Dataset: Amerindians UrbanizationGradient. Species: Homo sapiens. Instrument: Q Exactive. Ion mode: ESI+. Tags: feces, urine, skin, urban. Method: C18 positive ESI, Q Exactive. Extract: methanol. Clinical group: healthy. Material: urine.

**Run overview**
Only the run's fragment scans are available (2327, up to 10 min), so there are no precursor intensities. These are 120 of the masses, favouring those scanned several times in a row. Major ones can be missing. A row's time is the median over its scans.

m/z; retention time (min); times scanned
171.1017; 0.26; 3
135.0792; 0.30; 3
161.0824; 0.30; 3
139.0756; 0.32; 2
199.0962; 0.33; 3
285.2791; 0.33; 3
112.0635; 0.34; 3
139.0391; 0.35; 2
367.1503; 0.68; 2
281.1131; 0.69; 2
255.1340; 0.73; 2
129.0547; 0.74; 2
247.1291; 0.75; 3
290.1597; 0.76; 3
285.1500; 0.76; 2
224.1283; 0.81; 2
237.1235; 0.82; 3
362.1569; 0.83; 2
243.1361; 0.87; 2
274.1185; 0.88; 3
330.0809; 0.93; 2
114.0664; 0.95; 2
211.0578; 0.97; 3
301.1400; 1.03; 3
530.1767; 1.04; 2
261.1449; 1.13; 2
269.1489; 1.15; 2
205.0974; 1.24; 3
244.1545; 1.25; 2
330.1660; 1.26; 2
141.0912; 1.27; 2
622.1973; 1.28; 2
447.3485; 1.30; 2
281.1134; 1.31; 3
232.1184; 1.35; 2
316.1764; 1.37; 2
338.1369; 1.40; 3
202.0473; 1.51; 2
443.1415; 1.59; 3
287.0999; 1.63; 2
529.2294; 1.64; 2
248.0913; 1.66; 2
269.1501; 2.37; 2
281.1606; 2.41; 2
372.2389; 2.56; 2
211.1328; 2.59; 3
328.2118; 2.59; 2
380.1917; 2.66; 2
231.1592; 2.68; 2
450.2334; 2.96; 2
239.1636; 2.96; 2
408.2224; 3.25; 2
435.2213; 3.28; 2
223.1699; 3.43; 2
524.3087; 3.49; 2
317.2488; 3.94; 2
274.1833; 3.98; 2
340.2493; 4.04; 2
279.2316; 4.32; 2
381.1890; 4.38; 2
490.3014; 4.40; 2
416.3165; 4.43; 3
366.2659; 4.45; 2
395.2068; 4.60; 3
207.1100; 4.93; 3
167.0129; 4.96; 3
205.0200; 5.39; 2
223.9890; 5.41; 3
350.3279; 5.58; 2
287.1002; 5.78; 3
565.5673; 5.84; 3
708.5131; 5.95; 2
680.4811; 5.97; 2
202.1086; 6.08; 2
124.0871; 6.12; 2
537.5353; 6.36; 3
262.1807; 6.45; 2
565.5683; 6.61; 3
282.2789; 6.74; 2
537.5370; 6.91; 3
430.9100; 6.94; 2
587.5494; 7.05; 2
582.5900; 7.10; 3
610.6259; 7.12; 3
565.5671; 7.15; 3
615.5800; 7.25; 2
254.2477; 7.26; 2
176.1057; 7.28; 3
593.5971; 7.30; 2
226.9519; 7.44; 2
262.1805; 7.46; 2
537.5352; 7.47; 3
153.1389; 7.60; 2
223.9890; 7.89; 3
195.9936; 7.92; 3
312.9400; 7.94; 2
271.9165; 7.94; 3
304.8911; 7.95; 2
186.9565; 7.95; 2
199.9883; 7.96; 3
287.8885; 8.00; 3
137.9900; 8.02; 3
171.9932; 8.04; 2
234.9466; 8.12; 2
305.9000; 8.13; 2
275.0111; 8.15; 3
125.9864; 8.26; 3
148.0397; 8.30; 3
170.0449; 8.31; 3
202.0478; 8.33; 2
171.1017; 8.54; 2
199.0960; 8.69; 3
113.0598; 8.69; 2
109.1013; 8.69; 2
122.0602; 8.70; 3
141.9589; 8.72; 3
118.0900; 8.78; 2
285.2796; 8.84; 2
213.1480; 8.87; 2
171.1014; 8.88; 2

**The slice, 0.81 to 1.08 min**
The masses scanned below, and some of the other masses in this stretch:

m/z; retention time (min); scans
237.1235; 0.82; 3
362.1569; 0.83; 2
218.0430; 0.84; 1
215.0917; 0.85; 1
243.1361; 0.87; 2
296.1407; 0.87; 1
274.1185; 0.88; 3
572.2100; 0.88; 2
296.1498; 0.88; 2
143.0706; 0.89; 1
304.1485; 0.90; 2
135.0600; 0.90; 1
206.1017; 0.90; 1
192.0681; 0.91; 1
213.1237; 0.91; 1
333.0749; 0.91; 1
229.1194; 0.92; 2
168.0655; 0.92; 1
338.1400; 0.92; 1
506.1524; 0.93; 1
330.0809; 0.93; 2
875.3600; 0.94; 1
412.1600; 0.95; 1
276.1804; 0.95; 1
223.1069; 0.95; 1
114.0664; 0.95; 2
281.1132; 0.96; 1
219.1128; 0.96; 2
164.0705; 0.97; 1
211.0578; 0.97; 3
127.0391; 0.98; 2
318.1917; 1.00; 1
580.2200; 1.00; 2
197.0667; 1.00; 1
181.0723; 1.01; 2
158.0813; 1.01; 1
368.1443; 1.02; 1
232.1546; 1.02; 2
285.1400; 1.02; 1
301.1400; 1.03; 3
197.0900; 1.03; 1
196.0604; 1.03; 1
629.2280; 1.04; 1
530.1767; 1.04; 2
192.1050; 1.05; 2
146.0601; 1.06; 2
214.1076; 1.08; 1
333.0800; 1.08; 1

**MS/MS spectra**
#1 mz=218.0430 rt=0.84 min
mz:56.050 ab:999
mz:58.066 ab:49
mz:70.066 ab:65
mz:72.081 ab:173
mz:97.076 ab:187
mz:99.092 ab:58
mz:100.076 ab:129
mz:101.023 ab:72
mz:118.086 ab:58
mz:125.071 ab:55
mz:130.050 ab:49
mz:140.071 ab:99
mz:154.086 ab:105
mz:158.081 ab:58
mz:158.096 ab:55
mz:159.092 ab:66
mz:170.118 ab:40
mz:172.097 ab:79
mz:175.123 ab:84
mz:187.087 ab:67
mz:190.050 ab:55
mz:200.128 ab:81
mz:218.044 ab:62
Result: Fragments with one fitting formula: 101.023 C4H5O3+, 56.050 C3H6N+.

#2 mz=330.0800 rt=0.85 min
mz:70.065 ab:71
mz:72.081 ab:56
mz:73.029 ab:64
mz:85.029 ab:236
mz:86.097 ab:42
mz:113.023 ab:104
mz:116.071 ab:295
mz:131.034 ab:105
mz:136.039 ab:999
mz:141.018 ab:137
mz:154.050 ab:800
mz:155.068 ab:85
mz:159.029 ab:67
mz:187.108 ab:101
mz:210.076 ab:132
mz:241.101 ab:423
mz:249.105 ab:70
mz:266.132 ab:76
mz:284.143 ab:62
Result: Likely formula C13H15NO9 ([M+H]+, ion C13H16NO9+). A better scan would help confirm this.
Annotated peaks:
70.065 C4H8N+
72.081 C4H10N+
73.029 C3H5O2+
85.029 C4H5O2+
86.097 C5H12N+
113.023 C5H5O3+
116.071 C5H10NO2+
131.034 C5H7O4+ (C8H9NO5 lost)
136.039 C7H6NO2+ (C6H10O7 lost)
141.018 C6H5O4+ (C7H11NO5 lost)
154.050 C7H8NO3+ (C6H8O6 lost)
159.029 C6H7O5+ (C7H9NO4 lost)
210.076 C10H12NO4+ (C3H4O5 lost)

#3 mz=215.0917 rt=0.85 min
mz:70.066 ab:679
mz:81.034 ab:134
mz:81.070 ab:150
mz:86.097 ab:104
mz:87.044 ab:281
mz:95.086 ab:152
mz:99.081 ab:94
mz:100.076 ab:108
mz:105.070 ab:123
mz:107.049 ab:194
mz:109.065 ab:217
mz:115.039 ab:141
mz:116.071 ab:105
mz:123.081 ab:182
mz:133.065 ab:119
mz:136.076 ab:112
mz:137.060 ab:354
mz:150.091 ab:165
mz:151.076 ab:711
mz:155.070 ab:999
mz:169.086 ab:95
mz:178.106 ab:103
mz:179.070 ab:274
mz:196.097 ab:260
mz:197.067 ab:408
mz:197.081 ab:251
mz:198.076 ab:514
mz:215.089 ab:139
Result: Mass differences fit H2O to 197.081, 2 H2O to 179.070, C2H4O2 to 155.070, CH2O2 + H2O to 151.076. Fragments with one fitting formula: 115.039 C5H7O3+, 105.070 C8H9+, 95.086 C7H11+, 87.044 C4H7O2+, 81.070 C6H9+, 81.034 C5H5O+, 70.066 C4H8N+.

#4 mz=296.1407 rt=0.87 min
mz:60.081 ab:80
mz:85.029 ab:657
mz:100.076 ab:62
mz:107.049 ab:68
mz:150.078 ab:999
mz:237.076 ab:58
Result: Fragments with one fitting formula: 85.029 C4H5O2+, 60.081 C3H10N+.

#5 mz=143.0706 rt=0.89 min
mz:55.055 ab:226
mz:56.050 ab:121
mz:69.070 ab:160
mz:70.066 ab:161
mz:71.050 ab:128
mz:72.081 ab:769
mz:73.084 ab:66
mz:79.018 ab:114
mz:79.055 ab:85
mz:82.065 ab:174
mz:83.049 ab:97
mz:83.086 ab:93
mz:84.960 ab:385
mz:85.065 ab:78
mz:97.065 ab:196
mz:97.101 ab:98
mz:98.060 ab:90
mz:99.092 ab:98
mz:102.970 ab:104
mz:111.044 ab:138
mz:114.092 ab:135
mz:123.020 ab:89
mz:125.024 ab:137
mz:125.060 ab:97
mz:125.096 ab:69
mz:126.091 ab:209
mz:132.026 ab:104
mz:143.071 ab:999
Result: Mass differences fit CH4O to 111.044, CH2O2 to 97.065, C2H4O2 to 83.049, C2H2O3 to 69.070. Fragments with one fitting formula: 125.060 C7H9O2+, 83.086 C6H11+, 83.049 C5H7O+, 82.065 C5H8N+, 79.055 C6H7+, 71.050 C4H7O+, 70.066 C4H8N+, 69.070 C5H9+, 55.055 C4H7+.

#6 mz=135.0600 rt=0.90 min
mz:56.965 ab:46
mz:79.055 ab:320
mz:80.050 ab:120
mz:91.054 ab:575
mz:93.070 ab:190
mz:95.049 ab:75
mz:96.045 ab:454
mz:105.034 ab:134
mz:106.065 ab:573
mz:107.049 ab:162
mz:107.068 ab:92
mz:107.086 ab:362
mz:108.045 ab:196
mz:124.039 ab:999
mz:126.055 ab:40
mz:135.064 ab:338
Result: Unassigned.

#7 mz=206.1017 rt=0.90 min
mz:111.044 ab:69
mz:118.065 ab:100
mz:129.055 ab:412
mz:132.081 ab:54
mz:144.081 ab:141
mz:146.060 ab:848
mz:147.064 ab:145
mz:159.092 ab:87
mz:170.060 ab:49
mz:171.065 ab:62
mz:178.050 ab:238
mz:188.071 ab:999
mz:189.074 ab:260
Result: Composition C8H16NO5+; not identified further. A better scan would help confirm this. Some main peaks are unassigned, so the spectrum may be mixed.

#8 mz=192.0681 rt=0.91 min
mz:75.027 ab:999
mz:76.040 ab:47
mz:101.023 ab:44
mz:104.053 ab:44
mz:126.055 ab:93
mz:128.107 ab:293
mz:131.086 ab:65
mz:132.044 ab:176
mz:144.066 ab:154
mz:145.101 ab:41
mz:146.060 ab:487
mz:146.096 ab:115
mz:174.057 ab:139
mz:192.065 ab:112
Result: [M+H]+ of C7H13NO3S; best candidate, uncertain: N-acetyl-dl-methionine, CSCCC(NC(C)=O)C(=O)O. A better scan would help confirm this.
Candidates for C7H13NO3S [M+H]+, with the chance of each:
0.50 N-acetyl-dl-methionine, CSCCC(NC(C)=O)C(=O)O
0.50 something else
Annotated peaks:
75.027 C3H7S+ (C4H7NO3 lost)
76.040 C2H6NO2+ (C5H8OS lost)
101.023 C4H5O3+ (C3H9NS lost)
104.053 C4H10NS+ (C3H4O3 lost)
126.055 C6H8NO2+
128.107 C7H14NO+ (O2S lost)
144.066 C6H10NO3+ (CH4S lost)

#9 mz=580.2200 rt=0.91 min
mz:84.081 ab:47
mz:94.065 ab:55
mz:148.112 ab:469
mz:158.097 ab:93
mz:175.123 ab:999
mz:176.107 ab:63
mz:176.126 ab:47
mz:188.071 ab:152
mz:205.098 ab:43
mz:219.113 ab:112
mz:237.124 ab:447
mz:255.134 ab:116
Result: Fragments with one fitting formula: 158.097 C11H12N+, 148.112 C10H14N+, 94.065 C6H8N+.

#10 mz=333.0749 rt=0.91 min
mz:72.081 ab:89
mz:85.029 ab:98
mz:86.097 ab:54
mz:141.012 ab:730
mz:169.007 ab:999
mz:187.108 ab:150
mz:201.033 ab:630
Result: Likely COC(=O)Cc1cn(C2OC(CO)C(O)C2O)c(=S)[nH]c1=O (C12H16N2O7S, [M+H]+). Likely class: Pyrimidine nucleosides.
Candidates, with the chance of each:
0.74 COC(=O)Cc1cn(C2OC(CO)C(O)C2O)c(=S)[nH]c1=O as [M+H]+
0.04 COC(=O)CSc1[nH]c(=O)cc[n+]1C1OC(CO)C(O)C1O as [M+H]+
0.22 something else
Annotated peaks:
72.081 C4H10N+
85.029 C4H5O2+
86.097 C5H12N+
141.012 C5H5N2OS+ (C7H12O6 lost)
169.007 C6H5N2O2S+ (C6H12O5 lost)
187.108 C8H15N2O3+ (C4H2O4S lost)
201.033 C7H9N2O3S+ (piece *n1cc(CC(=O)OC)c(=O)[nH]c1=S)

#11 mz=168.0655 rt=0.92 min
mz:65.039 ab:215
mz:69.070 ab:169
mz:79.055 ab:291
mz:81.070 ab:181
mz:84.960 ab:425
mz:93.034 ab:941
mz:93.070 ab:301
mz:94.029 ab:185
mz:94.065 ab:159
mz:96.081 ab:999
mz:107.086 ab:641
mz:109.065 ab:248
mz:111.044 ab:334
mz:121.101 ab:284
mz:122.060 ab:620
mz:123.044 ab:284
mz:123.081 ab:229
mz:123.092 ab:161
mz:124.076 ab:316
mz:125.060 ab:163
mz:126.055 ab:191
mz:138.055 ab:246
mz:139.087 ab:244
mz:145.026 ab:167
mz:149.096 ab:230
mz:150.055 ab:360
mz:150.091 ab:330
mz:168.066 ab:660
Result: Likely formula C8H9NO3 ([M+H]+, ion C8H10NO3+).
Annotated peaks:
65.039 C5H5+ (C3H5NO3 lost)
69.070 C5H9+ (C3HNO3 lost)
79.055 C6H7+ (C2H3NO3 lost)
81.070 C6H9+ (C2HNO3 lost)
93.034 C6H5O+ (C2H5NO2 lost)
93.070 C7H9+ (CHNO3 lost)
94.029 C5H4NO+ (C3H6O2 lost)
94.065 C6H8N+ (C2H2O3 lost)
96.081 C6H10N+ (C2O3 lost)
109.065 C7H9O+ (CHNO2 lost)
111.044 C6H7O2+ (C2H3NO lost)
122.060 C7H8NO+ (CH2O2 lost)
123.044 C7H7O2+ (CH3NO lost)
124.076 C7H10NO+ (CO2 lost)
125.060 C7H9O2+ (HNCO lost)
126.055 C6H8NO2+ (C2H2O lost)
138.055 C7H8NO2+ (CH2O lost)
150.055 C8H8NO2+ (H2O lost)
168.066 C8H10NO3+ precursor

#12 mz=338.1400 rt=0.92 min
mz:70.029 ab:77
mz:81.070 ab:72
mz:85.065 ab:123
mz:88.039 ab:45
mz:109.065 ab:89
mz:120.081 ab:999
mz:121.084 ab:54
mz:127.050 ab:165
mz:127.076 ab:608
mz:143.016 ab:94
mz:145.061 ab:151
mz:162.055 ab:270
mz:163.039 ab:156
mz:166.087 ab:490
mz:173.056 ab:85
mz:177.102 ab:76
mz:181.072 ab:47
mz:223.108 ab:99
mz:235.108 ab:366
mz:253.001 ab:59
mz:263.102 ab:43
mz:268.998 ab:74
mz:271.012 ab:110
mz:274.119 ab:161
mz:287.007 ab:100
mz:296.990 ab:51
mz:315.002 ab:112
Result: Fragments with one fitting formula: 173.056 C6H9N2O4+, 145.061 C5H9N2O3+, 127.050 C5H7N2O2+, 120.081 C8H10N+, 85.065 C5H9O+, 81.070 C6H9+, 70.029 C3H4NO+.

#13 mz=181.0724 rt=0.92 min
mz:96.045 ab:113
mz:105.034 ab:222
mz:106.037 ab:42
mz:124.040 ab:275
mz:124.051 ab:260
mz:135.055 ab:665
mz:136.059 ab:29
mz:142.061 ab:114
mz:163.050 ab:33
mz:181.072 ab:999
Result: Composition C7H9N4O2+; not identified further.

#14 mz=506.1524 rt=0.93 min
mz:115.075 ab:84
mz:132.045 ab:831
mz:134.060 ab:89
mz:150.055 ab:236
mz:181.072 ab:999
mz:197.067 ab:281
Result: Tentative composition C21H24N5O10+.
Candidates for C21H23N5O10 [M+H]+, with the chance of each:
0.16 Cn1c(=O)c2c(ncn2CNc2ccccc2C(=O)OC2OC(C(=O)O)C(O)C(O)C2O)n(C)c1=O (in silico)
0.84 something else
Annotated peaks:
115.075 C6H11O2+
132.045 C8H6NO+
134.060 C8H8NO+
150.055 C8H8NO2+
181.072 C7H9N4O2+
197.067 C7H9N4O3+

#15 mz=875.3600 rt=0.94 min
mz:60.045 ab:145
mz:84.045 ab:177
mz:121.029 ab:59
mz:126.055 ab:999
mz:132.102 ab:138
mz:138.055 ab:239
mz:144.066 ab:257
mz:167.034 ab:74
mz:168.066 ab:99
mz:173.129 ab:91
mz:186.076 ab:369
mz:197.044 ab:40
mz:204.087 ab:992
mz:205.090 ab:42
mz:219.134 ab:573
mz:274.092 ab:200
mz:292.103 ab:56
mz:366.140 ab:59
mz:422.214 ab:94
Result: Tentative composition C34H59N4O22+.
Annotated peaks:
60.045 C2H6NO+
84.045 C4H6NO+
121.029 C7H5O2+
126.055 C6H8NO2+
132.102 C6H14NO2+
138.055 C7H8NO2+
144.066 C6H10NO3+
167.034 C8H7O4+
168.066 C8H10NO3+
173.129 C8H17N2O2+
186.076 C8H12NO4+
197.044 C9H9O5+
204.087 C8H14NO5+
219.134 C9H19N2O4+
274.092 C11H16NO7+
292.103 C11H18NO8+
366.140 C14H24NO10+

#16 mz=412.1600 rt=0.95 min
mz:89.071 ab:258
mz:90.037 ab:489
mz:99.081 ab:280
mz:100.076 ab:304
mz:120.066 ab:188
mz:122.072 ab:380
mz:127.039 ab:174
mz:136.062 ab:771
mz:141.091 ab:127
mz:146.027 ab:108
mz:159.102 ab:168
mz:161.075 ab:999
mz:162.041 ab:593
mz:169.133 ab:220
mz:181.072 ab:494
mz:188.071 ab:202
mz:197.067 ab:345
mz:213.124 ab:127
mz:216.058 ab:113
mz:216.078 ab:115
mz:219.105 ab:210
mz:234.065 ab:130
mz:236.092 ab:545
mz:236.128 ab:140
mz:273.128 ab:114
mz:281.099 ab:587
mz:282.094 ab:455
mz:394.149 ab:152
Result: Mass differences fit H2O to 394.149, C6H8O6 to 236.128. Fragments with one fitting formula: 159.102 C8H15O3+, 120.066 C4H10NO3+, 89.071 C3H9N2O+.

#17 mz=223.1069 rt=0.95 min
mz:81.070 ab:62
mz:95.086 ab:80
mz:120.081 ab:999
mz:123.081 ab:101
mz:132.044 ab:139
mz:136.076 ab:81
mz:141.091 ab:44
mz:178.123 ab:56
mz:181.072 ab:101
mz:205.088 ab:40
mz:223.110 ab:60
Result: Likely formula C11H14N2O3 ([M+H]+, ion C11H15N2O3+). A better scan would help confirm this.
Annotated peaks:
81.070 C6H9+ (C5H6N2O3 lost)
95.086 C7H11+ (C4H4N2O3 lost)
120.081 C8H10N+ (C3H5NO3 lost)
123.081 C8H11O+ (C3H4N2O2 lost)
132.044 C8H6NO+ (C3H9NO2 lost)
136.076 C8H10NO+ (C3H5NO2 lost)
141.091 C8H13O2+ (C3H2N2O lost)
223.110 C11H15N2O3+ precursor

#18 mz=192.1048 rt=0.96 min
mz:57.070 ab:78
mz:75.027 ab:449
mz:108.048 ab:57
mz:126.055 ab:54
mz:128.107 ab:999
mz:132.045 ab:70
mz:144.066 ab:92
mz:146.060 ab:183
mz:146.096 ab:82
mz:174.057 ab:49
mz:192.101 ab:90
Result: Likely formula C8H17NO2S ([M+H]+, ion C8H18NO2S+).
Annotated peaks:
57.070 C4H9+ (C4H9NO2S lost)
75.027 C3H7S+ (C5H11NO2 lost)
108.048 C3H10NOS+ (C5H8O lost)
128.107 C7H14NO+ (CH4OS lost)

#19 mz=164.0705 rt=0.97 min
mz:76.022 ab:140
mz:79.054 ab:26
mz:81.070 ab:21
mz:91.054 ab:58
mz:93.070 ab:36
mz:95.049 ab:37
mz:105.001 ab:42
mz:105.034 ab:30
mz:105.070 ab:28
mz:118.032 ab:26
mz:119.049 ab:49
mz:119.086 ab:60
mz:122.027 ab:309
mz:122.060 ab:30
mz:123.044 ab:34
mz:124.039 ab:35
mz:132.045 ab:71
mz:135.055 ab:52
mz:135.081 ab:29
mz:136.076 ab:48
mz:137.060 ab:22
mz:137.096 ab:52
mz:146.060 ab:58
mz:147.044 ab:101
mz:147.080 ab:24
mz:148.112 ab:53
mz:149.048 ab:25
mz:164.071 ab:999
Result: Composition C9H10NO2+; not identified further.

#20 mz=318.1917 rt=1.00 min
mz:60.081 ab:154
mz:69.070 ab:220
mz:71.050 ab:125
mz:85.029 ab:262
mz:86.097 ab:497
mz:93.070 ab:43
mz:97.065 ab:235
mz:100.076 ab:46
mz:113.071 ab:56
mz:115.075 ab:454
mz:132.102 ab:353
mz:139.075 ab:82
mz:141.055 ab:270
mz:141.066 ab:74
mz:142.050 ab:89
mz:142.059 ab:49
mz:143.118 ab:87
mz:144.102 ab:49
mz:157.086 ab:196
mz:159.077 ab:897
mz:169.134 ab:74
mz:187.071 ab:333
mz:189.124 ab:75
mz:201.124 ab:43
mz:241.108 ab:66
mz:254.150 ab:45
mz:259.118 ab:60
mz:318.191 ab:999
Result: Tentative composition C15H28NO6+. A better scan would help confirm this.
Annotated peaks:
60.081 C3H10N+
69.070 C5H9+
71.050 C4H7O+
85.029 C4H5O2+
86.097 C5H12N+
93.070 C7H9+
97.065 C6H9O+
100.076 C5H10NO+
115.075 C6H11O2+
132.102 C6H14NO2+ (C9H14O4 lost)
139.075 C8H11O2+ (C7H17NO4 lost)
141.055 C7H9O3+ (C8H19NO3 lost)
142.050 C6H8NO3+ (C9H20O3 lost)
144.102 C7H14NO2+ (C8H14O4 lost)
157.086 C8H13O3+ (C7H15NO3 lost)
241.108 C12H17O5+
259.118 C12H19O6+ (C3H9N lost)
318.191 C15H28NO6+ precursor

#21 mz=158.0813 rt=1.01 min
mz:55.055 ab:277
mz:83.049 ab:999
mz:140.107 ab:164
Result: Composition C7H12NO3+; not identified further. A better scan would help confirm this.
Annotated peaks:
55.055 C4H7+ (C3H5NO3 lost)
83.049 C5H7O+ (C2H5NO2 lost)

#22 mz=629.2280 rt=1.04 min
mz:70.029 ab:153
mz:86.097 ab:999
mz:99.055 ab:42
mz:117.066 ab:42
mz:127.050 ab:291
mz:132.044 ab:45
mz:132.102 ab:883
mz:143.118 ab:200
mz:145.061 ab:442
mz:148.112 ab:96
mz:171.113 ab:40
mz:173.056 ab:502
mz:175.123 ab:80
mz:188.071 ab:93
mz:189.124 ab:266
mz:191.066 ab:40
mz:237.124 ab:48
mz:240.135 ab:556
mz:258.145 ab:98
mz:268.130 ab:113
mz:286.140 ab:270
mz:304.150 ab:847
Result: Fragments with one fitting formula: 173.056 C6H9N2O4+, 148.112 C10H14N+, 145.061 C5H9N2O3+, 127.050 C5H7N2O2+, 86.097 C5H12N+, 70.029 C3H4NO+.

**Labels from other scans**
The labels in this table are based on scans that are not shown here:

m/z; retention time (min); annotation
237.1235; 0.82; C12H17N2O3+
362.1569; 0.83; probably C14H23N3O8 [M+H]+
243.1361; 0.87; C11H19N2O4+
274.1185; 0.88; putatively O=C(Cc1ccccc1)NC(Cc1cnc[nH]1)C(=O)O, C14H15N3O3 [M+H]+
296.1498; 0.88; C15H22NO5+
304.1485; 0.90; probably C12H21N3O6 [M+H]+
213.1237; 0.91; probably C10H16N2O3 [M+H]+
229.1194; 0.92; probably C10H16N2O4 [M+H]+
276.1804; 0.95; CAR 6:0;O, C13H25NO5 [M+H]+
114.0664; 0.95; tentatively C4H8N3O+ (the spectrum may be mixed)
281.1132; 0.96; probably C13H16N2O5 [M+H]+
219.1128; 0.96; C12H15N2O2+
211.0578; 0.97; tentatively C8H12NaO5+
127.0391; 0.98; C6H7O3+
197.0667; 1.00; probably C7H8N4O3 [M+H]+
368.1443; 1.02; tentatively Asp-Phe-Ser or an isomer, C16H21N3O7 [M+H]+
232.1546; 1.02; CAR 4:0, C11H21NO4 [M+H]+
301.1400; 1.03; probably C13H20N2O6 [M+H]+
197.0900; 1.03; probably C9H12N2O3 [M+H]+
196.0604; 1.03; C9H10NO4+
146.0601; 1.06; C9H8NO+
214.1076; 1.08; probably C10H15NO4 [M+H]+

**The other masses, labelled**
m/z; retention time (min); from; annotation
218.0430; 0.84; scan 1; unknown
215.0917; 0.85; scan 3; unknown
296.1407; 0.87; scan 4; unknown
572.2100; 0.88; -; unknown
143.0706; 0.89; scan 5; unknown
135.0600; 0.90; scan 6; unknown
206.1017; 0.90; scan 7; probably C8H16NO5+ (the spectrum may be mixed)
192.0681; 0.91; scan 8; tentatively N-acetyl-dl-methionine, C7H13NO3S [M+H]+
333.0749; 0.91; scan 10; likely COC(=O)Cc1cn(C2OC(CO)C(O)C2O)c(=S)[nH]c1=O, C12H16N2O7S [M+H]+
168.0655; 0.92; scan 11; probably C8H9NO3 [M+H]+
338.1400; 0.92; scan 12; unknown
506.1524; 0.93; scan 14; tentatively C21H24N5O10+
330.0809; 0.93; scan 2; probably C13H15NO9 [M+H]+
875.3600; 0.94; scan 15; tentatively C34H59N4O22+
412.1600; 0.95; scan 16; unknown
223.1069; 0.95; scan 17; probably C11H14N2O3 [M+H]+
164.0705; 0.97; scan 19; probably C9H10NO2+
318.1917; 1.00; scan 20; tentatively C15H28NO6+
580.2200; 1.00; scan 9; unknown
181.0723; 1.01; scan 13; probably C7H9N4O2+
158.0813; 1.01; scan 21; probably C7H12NO3+
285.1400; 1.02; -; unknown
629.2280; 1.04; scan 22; unknown
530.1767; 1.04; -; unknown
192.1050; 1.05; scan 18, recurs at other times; probably C8H17NO2S [M+H]+ (perhaps background, or a peak's tail)
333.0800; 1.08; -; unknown